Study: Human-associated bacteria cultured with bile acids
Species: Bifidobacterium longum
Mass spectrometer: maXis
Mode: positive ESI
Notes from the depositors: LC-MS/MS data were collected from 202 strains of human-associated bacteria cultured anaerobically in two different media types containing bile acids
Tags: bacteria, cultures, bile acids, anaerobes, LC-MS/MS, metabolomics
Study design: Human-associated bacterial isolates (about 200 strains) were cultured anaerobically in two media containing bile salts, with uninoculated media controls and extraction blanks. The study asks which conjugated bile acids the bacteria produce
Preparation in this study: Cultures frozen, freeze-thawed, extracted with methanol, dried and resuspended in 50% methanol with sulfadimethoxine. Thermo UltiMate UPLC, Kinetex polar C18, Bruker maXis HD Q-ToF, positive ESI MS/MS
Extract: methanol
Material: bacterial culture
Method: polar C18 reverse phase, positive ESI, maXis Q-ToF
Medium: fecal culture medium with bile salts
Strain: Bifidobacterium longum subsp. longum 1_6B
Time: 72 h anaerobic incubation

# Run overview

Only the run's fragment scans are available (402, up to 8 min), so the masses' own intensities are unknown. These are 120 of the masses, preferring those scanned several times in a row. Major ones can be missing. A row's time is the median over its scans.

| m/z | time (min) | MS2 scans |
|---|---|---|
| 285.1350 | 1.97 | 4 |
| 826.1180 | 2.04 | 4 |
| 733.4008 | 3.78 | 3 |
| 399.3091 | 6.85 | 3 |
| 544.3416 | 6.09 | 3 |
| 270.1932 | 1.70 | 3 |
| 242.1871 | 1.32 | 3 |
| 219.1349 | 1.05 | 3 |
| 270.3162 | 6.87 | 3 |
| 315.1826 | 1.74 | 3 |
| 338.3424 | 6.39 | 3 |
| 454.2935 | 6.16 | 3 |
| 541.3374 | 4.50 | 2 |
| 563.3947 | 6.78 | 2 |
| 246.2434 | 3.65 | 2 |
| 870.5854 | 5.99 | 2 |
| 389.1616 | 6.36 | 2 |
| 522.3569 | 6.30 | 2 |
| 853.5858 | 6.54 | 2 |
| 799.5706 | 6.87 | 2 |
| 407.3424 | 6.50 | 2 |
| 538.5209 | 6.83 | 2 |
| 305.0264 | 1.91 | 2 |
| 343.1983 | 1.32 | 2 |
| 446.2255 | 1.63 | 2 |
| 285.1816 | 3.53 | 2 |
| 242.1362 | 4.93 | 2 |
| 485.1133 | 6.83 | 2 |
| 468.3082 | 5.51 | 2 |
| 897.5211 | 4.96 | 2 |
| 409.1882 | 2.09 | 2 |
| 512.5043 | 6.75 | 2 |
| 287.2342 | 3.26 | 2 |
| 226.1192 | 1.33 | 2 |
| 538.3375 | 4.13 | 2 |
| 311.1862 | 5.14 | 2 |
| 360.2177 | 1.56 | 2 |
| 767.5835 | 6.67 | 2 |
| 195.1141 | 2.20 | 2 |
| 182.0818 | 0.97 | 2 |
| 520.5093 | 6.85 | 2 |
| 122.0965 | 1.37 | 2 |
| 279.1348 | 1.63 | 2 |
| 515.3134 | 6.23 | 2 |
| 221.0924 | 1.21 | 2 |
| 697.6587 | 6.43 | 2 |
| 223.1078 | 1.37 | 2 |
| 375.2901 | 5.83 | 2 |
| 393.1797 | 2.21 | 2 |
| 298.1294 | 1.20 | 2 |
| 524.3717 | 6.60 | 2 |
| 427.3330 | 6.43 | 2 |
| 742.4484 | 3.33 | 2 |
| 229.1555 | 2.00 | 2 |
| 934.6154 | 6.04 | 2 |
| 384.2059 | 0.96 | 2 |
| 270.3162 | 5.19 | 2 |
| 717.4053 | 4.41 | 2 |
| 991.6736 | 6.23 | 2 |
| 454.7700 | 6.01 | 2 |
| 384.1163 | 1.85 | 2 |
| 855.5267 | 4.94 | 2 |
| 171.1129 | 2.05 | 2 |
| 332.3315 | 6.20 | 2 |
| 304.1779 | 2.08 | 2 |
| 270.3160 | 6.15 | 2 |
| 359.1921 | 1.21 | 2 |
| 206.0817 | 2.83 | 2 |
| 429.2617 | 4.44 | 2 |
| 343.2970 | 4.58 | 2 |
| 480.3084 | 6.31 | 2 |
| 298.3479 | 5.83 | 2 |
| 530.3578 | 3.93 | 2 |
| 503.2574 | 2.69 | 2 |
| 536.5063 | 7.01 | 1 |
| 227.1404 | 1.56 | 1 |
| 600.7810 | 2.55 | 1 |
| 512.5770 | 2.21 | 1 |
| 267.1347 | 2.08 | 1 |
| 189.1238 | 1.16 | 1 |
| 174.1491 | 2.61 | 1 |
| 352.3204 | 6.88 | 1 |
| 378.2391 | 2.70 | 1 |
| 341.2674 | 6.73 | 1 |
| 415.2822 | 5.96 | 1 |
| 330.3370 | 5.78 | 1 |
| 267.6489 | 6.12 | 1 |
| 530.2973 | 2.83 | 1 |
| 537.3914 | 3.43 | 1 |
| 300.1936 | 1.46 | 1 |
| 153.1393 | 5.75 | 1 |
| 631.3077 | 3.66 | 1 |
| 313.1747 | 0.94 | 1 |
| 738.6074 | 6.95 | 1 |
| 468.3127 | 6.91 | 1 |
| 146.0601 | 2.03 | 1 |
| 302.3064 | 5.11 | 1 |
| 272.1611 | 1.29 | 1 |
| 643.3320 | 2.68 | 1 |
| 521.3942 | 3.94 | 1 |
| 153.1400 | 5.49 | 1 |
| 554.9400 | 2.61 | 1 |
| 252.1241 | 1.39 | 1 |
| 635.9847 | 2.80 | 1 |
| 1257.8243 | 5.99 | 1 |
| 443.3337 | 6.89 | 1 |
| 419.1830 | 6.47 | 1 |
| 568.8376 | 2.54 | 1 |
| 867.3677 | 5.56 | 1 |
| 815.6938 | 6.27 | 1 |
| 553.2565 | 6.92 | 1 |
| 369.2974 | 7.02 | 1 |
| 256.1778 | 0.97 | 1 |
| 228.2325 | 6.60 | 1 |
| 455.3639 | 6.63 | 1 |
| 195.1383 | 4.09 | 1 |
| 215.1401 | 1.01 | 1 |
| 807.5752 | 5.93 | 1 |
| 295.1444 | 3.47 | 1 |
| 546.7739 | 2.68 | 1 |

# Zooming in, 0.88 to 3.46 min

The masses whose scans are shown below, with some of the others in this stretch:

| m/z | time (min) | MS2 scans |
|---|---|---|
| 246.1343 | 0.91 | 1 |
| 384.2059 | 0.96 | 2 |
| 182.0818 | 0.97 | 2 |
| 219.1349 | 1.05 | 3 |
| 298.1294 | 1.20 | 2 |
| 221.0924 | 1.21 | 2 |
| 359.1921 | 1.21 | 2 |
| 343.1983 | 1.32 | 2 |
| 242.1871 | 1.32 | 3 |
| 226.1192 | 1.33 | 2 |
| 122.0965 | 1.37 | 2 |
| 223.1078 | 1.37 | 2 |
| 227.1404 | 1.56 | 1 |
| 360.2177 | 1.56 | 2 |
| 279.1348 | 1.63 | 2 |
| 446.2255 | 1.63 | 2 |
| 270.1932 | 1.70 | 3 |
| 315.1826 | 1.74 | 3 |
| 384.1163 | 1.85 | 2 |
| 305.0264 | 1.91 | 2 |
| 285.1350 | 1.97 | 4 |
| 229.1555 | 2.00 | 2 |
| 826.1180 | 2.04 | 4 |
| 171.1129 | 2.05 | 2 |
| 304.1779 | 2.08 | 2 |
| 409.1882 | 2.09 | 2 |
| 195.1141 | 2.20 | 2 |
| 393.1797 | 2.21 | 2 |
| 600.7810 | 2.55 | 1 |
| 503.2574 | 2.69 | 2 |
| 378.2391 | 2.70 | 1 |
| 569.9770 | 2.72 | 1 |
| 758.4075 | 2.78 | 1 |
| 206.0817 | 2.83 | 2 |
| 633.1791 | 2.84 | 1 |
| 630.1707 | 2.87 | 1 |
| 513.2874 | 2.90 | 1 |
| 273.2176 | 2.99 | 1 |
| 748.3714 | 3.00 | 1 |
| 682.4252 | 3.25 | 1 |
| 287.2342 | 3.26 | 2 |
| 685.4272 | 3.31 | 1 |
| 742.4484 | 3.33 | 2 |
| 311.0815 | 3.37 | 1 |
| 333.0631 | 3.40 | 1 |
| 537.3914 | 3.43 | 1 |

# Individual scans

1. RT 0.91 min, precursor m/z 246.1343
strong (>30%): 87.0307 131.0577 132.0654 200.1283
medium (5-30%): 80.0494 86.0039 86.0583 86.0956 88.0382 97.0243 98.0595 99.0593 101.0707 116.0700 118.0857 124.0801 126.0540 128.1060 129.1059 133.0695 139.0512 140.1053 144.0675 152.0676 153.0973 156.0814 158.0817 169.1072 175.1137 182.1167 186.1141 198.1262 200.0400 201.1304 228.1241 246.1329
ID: Ion C11H20NO5+, likely [M+H]+ of C11H19NO5; structure open. Class: Carboxylic acids and derivatives.
Chance of each structure for C11H19NO5 [M+H]+:
CCCC(O)CC(=O)N1CC(O)CC1C(=O)O (in silico) 0.11
none of these 0.89
Peak assignments:
80.0494 C5H6N+ (C6H14O5 lost)
98.0595 C5H8NO+ (C6H12O4 lost)
116.0700 C5H10NO2+ (C6H10O3 lost)
118.0857 C5H12NO2+ (C6H8O3 lost)
132.0654 C5H10NO3+ (C6H10O2 lost)
156.0814 C11H10N+
158.0817 C7H12NO3+ (C4H8O2 lost)
186.1141 C9H16NO3+ (C2H4O2 lost)
200.1283 C10H18NO3+ (CH2O2 lost)
228.1241 C11H18NO4+ (H2O lost)
246.1329 C11H20NO5+ (precursor)

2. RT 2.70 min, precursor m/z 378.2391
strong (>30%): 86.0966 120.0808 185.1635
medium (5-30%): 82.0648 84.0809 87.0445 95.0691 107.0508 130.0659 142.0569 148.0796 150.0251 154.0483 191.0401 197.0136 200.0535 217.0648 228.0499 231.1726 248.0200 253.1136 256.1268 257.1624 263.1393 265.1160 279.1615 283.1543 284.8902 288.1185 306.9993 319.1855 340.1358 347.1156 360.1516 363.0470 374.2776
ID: Ion C20H32N3O4+, likely [M+H]+ of C20H31N3O4; structure open.
Chance of each structure for C20H31N3O4 [M+H]+:
Ile-Val-Phe, CCC(C)C(N)C(=O)NC(C(=O)NC(Cc1ccccc1)C(=O)O)C(C)C 0.07
Leu-Val-Phe, CC(C)CC(N)C(=O)NC(C(=O)NC(Cc1ccccc1)C(=O)O)C(C)C 0.06
Val-Ile-Phe, CCC(C)C(NC(=O)C(N)C(C)C)C(=O)NC(Cc1ccccc1)C(=O)O 0.05
none of these 0.82
Peak assignments:
82.0648 C5H8N+
84.0809 C5H10N+
86.0966 C5H12N+
87.0445 C4H7O2+
120.0808 C8H10N+
130.0659 C9H8N+
263.1393 C14H19N2O3+ (C6H13NO lost)
279.1615 C16H23O4+ (C4H9N3 lost)

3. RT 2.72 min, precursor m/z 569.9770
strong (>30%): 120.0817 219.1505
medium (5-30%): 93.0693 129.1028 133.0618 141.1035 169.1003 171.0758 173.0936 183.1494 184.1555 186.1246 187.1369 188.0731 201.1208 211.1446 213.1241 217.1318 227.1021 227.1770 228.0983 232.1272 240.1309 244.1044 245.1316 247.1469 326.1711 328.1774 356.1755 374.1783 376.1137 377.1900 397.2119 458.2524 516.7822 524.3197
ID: By mass alone: 141.1035 C7H13N2O+, 129.1028 C6H13N2O+, 120.0817 C8H10N+, 93.0693 C7H9+. Commonly read as 120.0817 (phenylalanine immonium), though other structures fit.

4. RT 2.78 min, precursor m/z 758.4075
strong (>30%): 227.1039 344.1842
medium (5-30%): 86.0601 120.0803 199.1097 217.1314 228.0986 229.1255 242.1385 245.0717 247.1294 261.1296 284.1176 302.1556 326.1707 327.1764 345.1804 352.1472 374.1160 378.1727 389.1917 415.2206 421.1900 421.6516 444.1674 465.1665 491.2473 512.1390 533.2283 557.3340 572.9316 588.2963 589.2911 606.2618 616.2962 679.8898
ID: Ion C37H56N7O10+, likely [M+H]+ of C37H55N7O10; structure open. A better scan would help confirm this.
Chance of each structure for C37H55N7O10 [M+H]+:
CC(NC(=O)C(N)C(C)C)C(=O)N1CCCC1C(=O)NC(Cc1ccccc1)C(=O)N1CCCC1C(=O)NC(CCC(=O)O)C(=O)NC(C(=O)O)C(C)C (in silico) 0.11
none of these 0.89
Peak assignments:
86.0601 C4H8NO+
120.0803 C8H10N+
242.1385 C12H20NO4+
245.0717 C16H9N2O+
247.1294 C10H19N2O5+
261.1296 C19H17O+
284.1176 C19H14N3+
444.1674 C23H26NO8+
465.1665 C25H25N2O7+
491.2473 C19H35N6O9+
533.2283 C25H33N4O9+
616.2962 C30H42N5O9+ (C7H14N2O lost)

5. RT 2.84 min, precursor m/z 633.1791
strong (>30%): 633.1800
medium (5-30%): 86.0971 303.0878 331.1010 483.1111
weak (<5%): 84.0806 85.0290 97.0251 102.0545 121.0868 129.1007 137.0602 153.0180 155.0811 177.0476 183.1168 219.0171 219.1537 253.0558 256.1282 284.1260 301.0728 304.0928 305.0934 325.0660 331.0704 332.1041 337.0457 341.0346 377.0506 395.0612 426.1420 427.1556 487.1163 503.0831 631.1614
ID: By mass alone: 121.0868 C5H13O3+, 102.0545 C4H8NO2+, 86.0971 C5H12N+, 85.0290 C4H5O2+, 84.0806 C5H10N+. Commonly read as 86.0971 (leucine or isoleucine immonium), though other structures fit.

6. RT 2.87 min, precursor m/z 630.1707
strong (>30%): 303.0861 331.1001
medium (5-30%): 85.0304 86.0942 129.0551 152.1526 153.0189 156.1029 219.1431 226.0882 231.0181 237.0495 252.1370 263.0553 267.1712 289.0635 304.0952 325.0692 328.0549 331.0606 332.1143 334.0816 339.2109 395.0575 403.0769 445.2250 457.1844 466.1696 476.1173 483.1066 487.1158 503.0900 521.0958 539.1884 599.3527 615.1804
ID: By mass alone: 156.1029 C8H14NO2+. Formula candidates: C23H38NO15P2+, score 0.17.

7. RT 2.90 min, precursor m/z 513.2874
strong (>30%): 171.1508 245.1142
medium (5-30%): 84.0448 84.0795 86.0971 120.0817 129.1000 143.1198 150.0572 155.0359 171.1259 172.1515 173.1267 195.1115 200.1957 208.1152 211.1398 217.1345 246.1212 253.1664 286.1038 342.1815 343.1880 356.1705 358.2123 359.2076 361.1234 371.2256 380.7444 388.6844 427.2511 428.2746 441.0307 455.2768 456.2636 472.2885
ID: By mass alone: 120.0817 C8H10N+, 86.0971 C5H12N+, 84.0448 C4H6NO+. Commonly read as 120.0817 (phenylalanine immonium), though other structures fit.

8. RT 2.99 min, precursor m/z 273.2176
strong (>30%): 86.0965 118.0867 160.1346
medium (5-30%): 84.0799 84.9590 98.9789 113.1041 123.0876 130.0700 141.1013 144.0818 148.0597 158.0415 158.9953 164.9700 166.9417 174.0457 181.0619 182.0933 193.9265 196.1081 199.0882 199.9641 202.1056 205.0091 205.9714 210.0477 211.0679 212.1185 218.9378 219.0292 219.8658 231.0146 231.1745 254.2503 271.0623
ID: Ion C14H29N2O3+, likely [M+H]+ of C14H28N2O3; structure open. Much of the strong signal is not assigned to this ion.

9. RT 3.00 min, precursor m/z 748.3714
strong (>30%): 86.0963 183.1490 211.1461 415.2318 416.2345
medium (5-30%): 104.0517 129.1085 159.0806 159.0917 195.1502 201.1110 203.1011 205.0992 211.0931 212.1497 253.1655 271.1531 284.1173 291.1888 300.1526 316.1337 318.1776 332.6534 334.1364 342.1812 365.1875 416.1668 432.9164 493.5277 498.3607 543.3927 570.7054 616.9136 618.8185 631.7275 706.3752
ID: Tentative composition C35H54N7O9S+.
Chance of each structure for C35H53N7O9S [M+H]+:
CSCCC(NC(=O)C(NC(=O)C(N)C(C)O)C(C)O)C(=O)N1CCCC1C(=O)NC(CC(C)C)C(=O)NC(Cc1c[nH]c2ccccc12)C(=O)O 0.22
CCC(C)C(N)C(=O)N1CCCC1C(=O)NC(CCSC)C(=O)NC(Cc1c[nH]c2ccccc12)C(=O)NC(C(=O)NC(C(=O)O)C(C)O)C(C)O (in silico) 0.03
none of these 0.75
Peak assignments:
86.0963 C5H12N+
159.0806 C11H11O+
159.0917 C10H11N2+
183.1490 C10H19N2O+
195.1502 C11H19N2O+
291.1888 C17H27N2S+
318.1776 C12H24N5O5+
543.3927 C31H51N4O4+
706.3752 C34H54N6O8S+•

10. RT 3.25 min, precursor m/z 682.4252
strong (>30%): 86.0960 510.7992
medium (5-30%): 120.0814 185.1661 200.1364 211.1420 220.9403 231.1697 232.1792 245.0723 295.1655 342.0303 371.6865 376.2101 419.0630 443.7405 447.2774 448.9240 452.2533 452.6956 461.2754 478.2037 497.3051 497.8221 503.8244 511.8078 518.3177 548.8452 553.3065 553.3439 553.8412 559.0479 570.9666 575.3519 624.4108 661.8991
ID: By mass alone: 120.0814 C8H10N+, 86.0960 C5H12N+. Commonly read as 120.0814 (phenylalanine immonium), 86.0960 (leucine or isoleucine immonium), though other structures fit.

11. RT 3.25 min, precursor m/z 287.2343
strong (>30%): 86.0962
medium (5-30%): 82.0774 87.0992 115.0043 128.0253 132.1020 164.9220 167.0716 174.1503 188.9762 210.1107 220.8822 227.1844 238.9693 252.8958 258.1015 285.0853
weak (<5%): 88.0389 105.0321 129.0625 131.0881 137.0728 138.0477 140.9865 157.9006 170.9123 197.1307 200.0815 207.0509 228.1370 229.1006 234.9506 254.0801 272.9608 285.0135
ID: Ion C15H31N2O3+, likely [M+H]+ of C15H30N2O3; structure open. A better scan would help confirm this.
Chance of each structure for C15H30N2O3 [M+H]+:
CCC(C)C(NC(=O)NC(C)CCCC(C)C)C(=O)O 0.08
4-methyl-2-(octylcarbamoylamino)pentanoic acid, CCCCCCCCNC(=O)NC(CC(C)C)C(=O)O 0.03
4-methyl-2-(octan-2-ylcarbamoylamino)pentanoic acid, CCCCCCC(C)NC(=O)NC(CC(C)C)C(=O)O 0.03
none of these 0.86
Peak assignments:
86.0962 C5H12N+
88.0389 C3H6NO2+ (C12H25NO lost)
132.1020 C6H14NO2+ (C9H17NO lost)
174.1503 C9H20NO2+ (C6H11NO lost)

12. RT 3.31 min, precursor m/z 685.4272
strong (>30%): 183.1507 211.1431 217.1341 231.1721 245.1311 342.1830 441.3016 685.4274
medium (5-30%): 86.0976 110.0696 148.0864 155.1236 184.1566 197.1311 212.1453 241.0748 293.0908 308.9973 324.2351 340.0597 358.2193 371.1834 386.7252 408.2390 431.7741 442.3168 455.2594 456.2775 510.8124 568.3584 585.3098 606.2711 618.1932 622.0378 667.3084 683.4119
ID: Tentative composition C36H57N6O7+.
Chance of each structure for C36H56N6O7 [M+H]+:
CCC(C)C(NC(=O)C(NC(=O)C1CCCN1C(=O)C(Cc1ccccc1)NC(=O)C1CCCN1)C(C)CC)C(=O)NC(C(=O)O)C(C)C 0.21
none of these 0.79
Peak assignments:
86.0976 C5H12N+
148.0864 C8H10N3+
183.1507 C10H19N2O+
211.1431 C9H17N5O+•
217.1341 C13H17N2O+
231.1721 C11H23N2O3+
241.0748 C14H11NO3+•
324.2351 C22H30NO+
342.1830 C19H24N3O3+
358.2193 C25H28NO+
441.3016 C28H41O4+
456.2775 C27H38NO5+
568.3584 C27H48N6O7+•
685.4274 C36H57N6O7+ (precursor)

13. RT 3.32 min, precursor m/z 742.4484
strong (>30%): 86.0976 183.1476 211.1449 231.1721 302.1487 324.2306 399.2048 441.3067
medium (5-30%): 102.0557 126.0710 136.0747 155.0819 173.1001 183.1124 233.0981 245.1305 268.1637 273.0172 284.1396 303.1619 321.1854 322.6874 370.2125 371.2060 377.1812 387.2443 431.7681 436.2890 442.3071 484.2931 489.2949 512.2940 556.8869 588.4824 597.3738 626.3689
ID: Tentative composition C38H60N7O8+.
Chance of each structure for C38H59N7O8 [M+H]+:
CCC(C)C(NC(=O)C(NC(=O)C1CCCN1C(=O)C(Cc1ccccc1)NC(=O)C1CCCN1C(=O)CN)C(C)CC)C(=O)NC(C(=O)O)C(C)C 0.22
CCC(C)C(NC(=O)C1CCCN1C(=O)C(Cc1ccccc1)NC(=O)C1CCCN1C(=O)CN)C(=O)NC(CC(C)C)C(=O)NC(C(=O)O)C(C)C 0.16
none of these 0.62
Peak assignments:
86.0976 C5H12N+
102.0557 C4H8NO2+
136.0747 C6H8N4+•
155.0819 C7H11N2O2+
183.1124 C9H15N2O2+
211.1449 C11H19N2O2+
231.1721 C11H23N2O3+
233.0981 C17H13O+
245.1305 C14H17N2O2+
284.1396 C16H18N3O2+
321.1854 C22H25O2+
370.2125 C21H28N3O3+
436.2890 C17H38N7O6+
512.2940 C23H40N6O7+•
597.3738 C29H51N5O8+•

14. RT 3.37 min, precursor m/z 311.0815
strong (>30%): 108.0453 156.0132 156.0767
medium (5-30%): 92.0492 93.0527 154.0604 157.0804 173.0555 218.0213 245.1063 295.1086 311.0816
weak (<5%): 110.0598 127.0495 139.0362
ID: [M+H]+ of C12H14N4O4S, probably Sulfadimethoxine, COc1cc(NS(=O)(=O)c2ccc(N)cc2)nc(OC)n1. Class: Benzene and substituted derivatives.
Chance of each structure for C12H14N4O4S [M+H]+:
Sulfadimethoxine, COc1cc(NS(=O)(=O)c2ccc(N)cc2)nc(OC)n1 0.76
sulphamoprine, COc1cc(OC)nc(NS(=O)(=O)c2ccc(N)cc2)n1 0.09
Sulfadoxine, COc1ncnc(NS(=O)(=O)c2ccc(N)cc2)c1OC 0.05
none of these 0.10
Peak assignments:
92.0492 C6H6N+
108.0453 C6H6NO+
110.0598 C6H8NO+
156.0767 C6H10N3O2+ (C6H5NO2S lost)
173.0555 C6H9N2O4+ (C6H6N2S lost)
311.0816 C12H15N4O4S+ (precursor)

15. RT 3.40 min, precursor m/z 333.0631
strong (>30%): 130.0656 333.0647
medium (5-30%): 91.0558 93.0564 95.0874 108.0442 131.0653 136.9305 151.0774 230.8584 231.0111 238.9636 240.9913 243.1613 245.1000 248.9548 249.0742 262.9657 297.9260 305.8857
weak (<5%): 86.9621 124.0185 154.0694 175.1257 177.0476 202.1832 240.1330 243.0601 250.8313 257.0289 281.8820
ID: Elutes with scan 14, and together they fit one molecule, C12H14N4O4S, as [M+H]+ there and [M+Na]+ here. Tentatively Sulfadimethoxine, COc1cc(NS(=O)(=O)c2ccc(N)cc2)nc(OC)n1 (C12H14N4O4S, [M+Na]+). This ion alone may not settle the call.
Peak assignments:
108.0442 C6H6NO+
130.0656 C9H8N+
154.0694 C8H12NS+ (C4H2N3NaO4 lost)
177.0476 C9H9N2S+ (C3H5N2NaO4 lost)
257.0289 C9H6N4NaO4+ (C3H8S lost)
333.0647 C12H14N4NaO4S+ (precursor)

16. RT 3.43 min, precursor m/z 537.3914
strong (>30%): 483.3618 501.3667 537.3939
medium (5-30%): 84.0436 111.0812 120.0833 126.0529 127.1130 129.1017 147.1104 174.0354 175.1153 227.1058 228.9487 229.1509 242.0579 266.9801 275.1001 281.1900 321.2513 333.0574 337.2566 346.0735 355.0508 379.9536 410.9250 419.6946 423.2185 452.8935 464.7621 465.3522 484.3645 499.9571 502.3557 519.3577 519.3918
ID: Tentative composition C30H53N2O6+. A better scan would help confirm this.

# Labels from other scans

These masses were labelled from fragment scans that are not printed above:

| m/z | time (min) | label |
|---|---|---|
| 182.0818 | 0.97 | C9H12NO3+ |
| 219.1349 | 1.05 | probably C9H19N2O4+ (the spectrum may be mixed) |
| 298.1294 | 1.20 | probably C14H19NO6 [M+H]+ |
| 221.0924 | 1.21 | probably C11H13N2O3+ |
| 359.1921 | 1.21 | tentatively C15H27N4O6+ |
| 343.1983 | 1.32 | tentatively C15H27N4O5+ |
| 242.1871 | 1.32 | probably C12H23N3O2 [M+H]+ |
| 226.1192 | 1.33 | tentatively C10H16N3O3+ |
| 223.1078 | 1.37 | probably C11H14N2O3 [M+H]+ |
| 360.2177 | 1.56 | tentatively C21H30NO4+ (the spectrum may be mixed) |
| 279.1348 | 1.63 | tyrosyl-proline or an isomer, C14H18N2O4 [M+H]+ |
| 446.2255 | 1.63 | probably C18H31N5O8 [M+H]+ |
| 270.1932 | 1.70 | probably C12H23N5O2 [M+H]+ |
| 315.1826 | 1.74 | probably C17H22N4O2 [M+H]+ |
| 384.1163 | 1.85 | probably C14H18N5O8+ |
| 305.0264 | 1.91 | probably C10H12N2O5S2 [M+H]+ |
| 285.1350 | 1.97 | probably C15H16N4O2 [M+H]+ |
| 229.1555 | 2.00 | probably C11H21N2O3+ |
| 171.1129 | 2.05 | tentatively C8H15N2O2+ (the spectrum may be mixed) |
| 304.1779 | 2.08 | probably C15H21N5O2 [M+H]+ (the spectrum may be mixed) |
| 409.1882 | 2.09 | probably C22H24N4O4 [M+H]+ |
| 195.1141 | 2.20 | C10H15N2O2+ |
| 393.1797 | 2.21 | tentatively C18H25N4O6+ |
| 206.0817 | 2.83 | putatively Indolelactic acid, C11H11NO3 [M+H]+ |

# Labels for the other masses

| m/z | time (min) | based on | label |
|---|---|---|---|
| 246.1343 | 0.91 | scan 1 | probably C11H19NO5 [M+H]+ |
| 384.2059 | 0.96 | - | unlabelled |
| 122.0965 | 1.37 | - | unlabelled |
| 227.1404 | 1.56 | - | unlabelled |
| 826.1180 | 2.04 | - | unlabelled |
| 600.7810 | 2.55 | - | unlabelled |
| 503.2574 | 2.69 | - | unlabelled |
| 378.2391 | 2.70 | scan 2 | probably C20H31N3O4 [M+H]+ |
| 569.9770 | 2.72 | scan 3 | unlabelled |
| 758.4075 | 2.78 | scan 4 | probably C37H55N7O10 [M+H]+ |
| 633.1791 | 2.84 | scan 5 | unlabelled |
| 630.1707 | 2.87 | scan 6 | unlabelled |
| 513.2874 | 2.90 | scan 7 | unlabelled |
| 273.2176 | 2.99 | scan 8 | probably C14H28N2O3 [M+H]+ (the spectrum may be mixed) |
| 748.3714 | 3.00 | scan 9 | tentatively C35H54N7O9S+ |
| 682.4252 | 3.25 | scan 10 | unlabelled |
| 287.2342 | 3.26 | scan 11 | probably C15H30N2O3 [M+H]+ |
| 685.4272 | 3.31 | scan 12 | tentatively C36H57N6O7+ |
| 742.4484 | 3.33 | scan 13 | tentatively C38H60N7O8+ |
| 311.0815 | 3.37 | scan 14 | likely Sulfadimethoxine, C12H14N4O4S [M+H]+, often an added standard |
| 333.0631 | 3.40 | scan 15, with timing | probably [M+Na]+ of the molecule that gives 311.0815 (likely Sulfadimethoxine), often an added standard |
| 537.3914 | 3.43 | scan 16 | tentatively C30H53N2O6+ |

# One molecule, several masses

- At 3.37 min, 2 masses probably come from one molecule, likely Sulfadimethoxine (C12H14N4O4S), often an added standard: 311.0815 [M+H]+ and 333.0631 [M+Na]+.